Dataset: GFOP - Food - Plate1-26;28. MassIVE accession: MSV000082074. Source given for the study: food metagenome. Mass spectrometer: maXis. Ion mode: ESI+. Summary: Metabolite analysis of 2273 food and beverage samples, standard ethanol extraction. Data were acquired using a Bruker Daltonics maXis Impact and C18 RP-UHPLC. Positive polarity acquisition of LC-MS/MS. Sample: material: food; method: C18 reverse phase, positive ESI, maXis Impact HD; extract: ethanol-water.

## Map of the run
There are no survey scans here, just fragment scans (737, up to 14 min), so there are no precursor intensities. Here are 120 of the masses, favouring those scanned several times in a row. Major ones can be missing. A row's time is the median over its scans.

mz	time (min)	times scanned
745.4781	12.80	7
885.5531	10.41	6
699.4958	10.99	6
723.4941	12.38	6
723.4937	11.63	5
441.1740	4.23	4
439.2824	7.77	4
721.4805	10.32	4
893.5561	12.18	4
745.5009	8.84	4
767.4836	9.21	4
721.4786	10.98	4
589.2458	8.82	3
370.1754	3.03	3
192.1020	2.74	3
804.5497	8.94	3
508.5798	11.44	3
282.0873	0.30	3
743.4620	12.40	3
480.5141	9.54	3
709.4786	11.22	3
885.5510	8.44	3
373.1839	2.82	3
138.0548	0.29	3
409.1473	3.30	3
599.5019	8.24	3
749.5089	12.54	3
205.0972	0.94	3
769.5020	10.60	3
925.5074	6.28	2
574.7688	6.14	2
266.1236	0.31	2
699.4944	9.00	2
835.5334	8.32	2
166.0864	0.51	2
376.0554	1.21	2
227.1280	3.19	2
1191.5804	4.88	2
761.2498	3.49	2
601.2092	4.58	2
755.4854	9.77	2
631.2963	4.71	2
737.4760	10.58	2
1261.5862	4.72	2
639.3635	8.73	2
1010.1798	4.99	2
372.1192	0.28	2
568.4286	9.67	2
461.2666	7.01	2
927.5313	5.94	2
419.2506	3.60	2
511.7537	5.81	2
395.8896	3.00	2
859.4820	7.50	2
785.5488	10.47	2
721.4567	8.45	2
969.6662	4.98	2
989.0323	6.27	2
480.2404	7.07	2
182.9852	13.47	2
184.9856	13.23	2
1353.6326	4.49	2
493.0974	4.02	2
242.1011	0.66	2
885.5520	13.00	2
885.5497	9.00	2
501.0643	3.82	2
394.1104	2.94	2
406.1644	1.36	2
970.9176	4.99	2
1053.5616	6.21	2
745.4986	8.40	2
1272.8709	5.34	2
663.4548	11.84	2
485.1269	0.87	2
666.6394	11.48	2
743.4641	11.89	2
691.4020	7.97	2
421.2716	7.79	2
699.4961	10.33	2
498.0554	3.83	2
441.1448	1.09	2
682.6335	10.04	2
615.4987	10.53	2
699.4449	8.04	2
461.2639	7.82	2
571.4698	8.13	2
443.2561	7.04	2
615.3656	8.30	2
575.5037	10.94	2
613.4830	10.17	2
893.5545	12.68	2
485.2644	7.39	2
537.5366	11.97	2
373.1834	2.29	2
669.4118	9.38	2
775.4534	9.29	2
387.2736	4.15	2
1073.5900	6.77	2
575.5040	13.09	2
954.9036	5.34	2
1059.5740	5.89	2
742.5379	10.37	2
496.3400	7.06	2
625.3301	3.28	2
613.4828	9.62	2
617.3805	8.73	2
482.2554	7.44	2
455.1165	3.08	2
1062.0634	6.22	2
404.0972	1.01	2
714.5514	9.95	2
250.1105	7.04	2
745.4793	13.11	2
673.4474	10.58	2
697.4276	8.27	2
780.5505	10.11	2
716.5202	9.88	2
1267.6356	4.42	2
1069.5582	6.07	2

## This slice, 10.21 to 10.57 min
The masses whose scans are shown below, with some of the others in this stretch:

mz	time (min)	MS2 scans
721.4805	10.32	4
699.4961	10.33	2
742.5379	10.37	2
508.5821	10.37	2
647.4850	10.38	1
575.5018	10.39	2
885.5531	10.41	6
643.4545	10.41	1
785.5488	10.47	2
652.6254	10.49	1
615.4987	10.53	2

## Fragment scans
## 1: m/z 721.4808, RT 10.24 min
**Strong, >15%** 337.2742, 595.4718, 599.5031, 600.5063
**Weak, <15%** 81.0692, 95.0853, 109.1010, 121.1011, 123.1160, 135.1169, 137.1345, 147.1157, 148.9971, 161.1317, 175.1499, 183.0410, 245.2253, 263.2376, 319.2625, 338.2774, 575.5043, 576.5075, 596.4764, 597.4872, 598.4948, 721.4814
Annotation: Ion formula probably C39H71NaO8P+.

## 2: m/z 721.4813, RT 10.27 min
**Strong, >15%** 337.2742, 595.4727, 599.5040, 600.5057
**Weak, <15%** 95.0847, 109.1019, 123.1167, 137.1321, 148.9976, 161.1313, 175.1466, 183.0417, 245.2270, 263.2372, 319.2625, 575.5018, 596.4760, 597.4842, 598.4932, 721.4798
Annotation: Ion formula probably C39H71NaO8P+.

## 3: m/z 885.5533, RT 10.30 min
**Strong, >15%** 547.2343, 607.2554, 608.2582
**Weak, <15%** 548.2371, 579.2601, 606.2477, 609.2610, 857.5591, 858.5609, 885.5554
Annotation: Likely formula C55H72N4O6 ([M+H]+, ion C55H73N4O6+). Confidence 0.90.
Peak formulas, by exact mass:
  606.2477 = C35H34N4O6+•
  607.2554 = C35H35N4O6+
  885.5554 = C55H73N4O6+ (precursor)

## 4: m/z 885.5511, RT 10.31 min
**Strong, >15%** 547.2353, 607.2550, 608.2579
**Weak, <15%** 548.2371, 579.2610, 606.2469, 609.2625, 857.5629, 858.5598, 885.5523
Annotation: Likely formula C55H72N4O6 ([M+H]+, ion C55H73N4O6+). Confidence 0.90.
Peak formulas, by exact mass:
  547.2353 = C35H33NO5+•
  606.2469 = C35H34N4O6+•
  607.2550 = C35H35N4O6+
  885.5523 = C55H73N4O6+ (precursor)

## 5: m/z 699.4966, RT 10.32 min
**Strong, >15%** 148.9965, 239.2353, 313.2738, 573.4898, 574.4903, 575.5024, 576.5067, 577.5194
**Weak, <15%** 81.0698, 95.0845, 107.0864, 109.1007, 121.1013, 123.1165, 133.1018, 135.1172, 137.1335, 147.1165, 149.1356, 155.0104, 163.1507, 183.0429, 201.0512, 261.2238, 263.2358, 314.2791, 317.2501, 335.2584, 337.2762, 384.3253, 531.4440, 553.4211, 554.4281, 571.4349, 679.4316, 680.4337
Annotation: Ion formula probably C39H72O8P+. This ion alone may not settle the call.

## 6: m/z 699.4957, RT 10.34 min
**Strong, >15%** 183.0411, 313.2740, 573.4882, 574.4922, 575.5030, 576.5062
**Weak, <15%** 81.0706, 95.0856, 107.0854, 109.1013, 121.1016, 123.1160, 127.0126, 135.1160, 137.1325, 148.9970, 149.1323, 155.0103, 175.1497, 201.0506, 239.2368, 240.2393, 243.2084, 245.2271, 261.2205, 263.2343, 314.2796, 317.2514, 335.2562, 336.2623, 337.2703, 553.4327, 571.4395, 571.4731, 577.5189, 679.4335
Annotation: Tentatively CCC=CCC=CCC=CCCCCCCCC(=O)OC(COC(=O)CCCCCCCCCCCCCCC)COP(=O)(O)OCC or a related isomer (C39H71O8P, [M+H]+). Confidence 0.66.
Peak formulas, by exact mass:
  81.0706 = C6H9+
  95.0856 = C7H11+
  107.0854 = C8H11+
  109.1013 = C8H13+
  121.1016 = C9H13+
  123.1160 = C9H15+
  135.1160 = C10H15+
  149.1323 = C11H17+
  183.0411 = C5H12O5P+
  239.2368 = C16H31O+
  261.2205 = C18H29O+
  313.2740 = C19H37O3+
  573.4882 = C37H65O4+ (loss of C2H7O4P)
  575.5030 = C37H67O4+ (loss of C2H5O4P)
  577.5189 = C37H69O4+ (loss of C2H3O4P)

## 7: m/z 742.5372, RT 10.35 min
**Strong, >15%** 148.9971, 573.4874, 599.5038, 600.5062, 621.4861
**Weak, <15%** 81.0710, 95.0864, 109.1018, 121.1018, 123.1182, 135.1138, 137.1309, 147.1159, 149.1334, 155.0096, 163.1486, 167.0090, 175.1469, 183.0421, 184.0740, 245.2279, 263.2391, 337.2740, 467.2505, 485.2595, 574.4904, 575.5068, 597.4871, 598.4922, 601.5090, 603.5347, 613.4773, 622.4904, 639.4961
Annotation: Composition C41H77NO8P+; not identified further. Confidence 0.91.
Peak formulas, by exact mass:
  183.0421 = C5H12O5P+
  184.0740 = C5H15NO4P+
  337.2740 = C21H37O3+
  573.4874 = C37H65O4+ (loss of C4H12NO4P)
  575.5068 = C40H65NO+•
  599.5038 = C39H67O4+
  621.4861 = C34H70O7P+ (loss of C7H7NO)

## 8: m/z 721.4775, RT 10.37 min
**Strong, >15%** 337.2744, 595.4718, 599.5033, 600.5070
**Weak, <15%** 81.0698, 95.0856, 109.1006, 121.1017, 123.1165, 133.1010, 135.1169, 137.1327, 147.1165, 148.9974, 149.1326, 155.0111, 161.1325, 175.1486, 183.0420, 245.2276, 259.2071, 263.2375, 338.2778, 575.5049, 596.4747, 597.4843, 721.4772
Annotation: Comes out with scan 6, and together they fit one molecule, C39H71O8P, as [M+H]+ there and [M+Na]+ here. That would make the ion C39H71NaO8P+.

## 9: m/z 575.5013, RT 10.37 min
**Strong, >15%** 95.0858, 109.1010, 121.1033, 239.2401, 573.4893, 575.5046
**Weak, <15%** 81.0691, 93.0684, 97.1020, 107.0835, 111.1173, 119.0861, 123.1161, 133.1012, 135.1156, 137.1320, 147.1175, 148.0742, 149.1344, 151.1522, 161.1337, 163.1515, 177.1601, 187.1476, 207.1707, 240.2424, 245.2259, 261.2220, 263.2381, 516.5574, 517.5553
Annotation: Ion formula probably C37H67O4+.

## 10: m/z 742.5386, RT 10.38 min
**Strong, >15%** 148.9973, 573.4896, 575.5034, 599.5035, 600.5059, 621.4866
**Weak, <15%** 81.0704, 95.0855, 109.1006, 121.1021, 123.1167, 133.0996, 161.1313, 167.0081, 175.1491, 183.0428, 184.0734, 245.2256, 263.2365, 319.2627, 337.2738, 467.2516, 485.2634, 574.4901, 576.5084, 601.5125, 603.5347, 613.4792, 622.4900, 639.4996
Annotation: Composition C41H77NO8P+; not identified further. Confidence 0.91.
Peak formulas, by exact mass:
  123.1167 = C9H15+
  183.0428 = C12H7O2+
  184.0734 = C5H15NO4P+
  263.2365 = C18H31O+
  337.2738 = C21H37O3+
  573.4896 = C40H63NO+•
  575.5034 = C37H67O4+ (loss of C4H10NO4P)
  599.5035 = C39H67O4+
  603.5347 = C39H71O4+ (loss of C2H6NO4P)
  621.4866 = C37H68NO4P+•

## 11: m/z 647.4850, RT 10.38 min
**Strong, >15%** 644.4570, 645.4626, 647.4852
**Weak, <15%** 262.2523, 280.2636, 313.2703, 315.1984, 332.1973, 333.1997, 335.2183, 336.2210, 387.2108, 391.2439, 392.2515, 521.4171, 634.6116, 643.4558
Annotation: Ion formula probably C37H68NaO7+. This scan alone may not settle the call.

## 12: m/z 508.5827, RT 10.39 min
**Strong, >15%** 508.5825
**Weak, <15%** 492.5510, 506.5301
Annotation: Composition C35H74N+; not identified further. This scan alone may not settle the call.

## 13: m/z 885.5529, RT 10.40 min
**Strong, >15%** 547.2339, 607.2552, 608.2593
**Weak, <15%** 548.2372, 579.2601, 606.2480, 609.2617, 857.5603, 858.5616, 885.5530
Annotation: Likely formula C55H72N4O6 ([M+H]+, ion C55H73N4O6+). Confidence 0.90.
Peak formulas, by exact mass:
  547.2339 = C33H31N4O4+
  606.2480 = C35H34N4O6+•
  607.2552 = C35H35N4O6+
  885.5530 = C55H73N4O6+ (precursor)

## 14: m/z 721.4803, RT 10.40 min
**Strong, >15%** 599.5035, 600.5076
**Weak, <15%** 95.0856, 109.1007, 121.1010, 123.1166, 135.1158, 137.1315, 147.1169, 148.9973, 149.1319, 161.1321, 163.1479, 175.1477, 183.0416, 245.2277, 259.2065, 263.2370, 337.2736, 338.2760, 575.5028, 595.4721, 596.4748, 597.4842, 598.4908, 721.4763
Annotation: Appears at about the same time as scan 6, and together they fit one molecule, C39H71O8P, as [M+H]+ there and [M+Na]+ here. The ion is then C39H71NaO8P+.

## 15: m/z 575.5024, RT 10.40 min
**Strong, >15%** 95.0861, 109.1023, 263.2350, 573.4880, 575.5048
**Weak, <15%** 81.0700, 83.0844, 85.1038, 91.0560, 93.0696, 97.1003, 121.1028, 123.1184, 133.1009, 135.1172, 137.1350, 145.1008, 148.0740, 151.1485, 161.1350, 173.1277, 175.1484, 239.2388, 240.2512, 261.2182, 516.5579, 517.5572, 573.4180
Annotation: Ion formula probably C37H67O4+. The call may need more than this one scan.

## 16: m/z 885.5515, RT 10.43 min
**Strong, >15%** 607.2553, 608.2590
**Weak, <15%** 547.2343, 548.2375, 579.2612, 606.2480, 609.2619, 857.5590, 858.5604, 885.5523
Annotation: Likely formula C55H72N4O6 ([M+H]+, ion C55H73N4O6+). Confidence 0.90.
Peak formulas, by exact mass:
  606.2480 = C35H34N4O6+•
  607.2553 = C35H35N4O6+
  885.5523 = C55H73N4O6+ (precursor)

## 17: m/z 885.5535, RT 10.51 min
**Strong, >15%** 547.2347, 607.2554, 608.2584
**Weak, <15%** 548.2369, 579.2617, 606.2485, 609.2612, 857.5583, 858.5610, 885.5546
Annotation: Likely formula C55H72N4O6 ([M+H]+, ion C55H73N4O6+). Confidence 0.90.
Peak formulas, by exact mass:
  607.2554 = C35H35N4O6+
  885.5546 = C55H73N4O6+ (precursor)

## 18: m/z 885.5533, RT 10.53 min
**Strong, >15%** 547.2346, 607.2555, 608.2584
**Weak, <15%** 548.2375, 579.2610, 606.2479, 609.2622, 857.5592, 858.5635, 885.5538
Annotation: Likely formula C55H72N4O6 ([M+H]+, ion C55H73N4O6+). Confidence 0.90.
Peak formulas, by exact mass:
  606.2479 = C35H34N4O6+•
  607.2555 = C35H35N4O6+
  885.5538 = C55H73N4O6+ (precursor)

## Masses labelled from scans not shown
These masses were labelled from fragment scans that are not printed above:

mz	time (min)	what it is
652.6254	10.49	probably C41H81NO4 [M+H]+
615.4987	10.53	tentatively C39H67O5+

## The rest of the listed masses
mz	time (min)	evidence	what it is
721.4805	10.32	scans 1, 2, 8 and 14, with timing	probably [M+Na]+ of the molecule that gives 699.4961 (C39H71O8P)
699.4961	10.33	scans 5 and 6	tentatively CCC=CCC=CCC=CCCCCCCCC(=O)OC(COC(=O)CCCCCCCCCCCCCCC)COP(=O)(O)OCC or an isomer, C39H71O8P [M+H]+
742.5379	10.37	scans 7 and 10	C41H77NO8P+
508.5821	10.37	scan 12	probably C35H74N+
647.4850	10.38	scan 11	tentatively C37H68NaO7+
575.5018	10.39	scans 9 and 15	tentatively C37H67O4+
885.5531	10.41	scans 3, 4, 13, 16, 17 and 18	probably C55H72N4O6 [M+H]+
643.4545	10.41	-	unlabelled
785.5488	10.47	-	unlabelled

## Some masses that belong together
- At 10.33 min, 2 masses probably come from one molecule, tentatively CCC=CCC=CCC=CCCCCCCCC(=O)OC(COC(=O)CCCCCCCCCCCCCCC)COP(=O)(O)OCC or an isomer (C39H71O8P): 699.4961 [M+H]+ and 721.4805 [M+Na]+.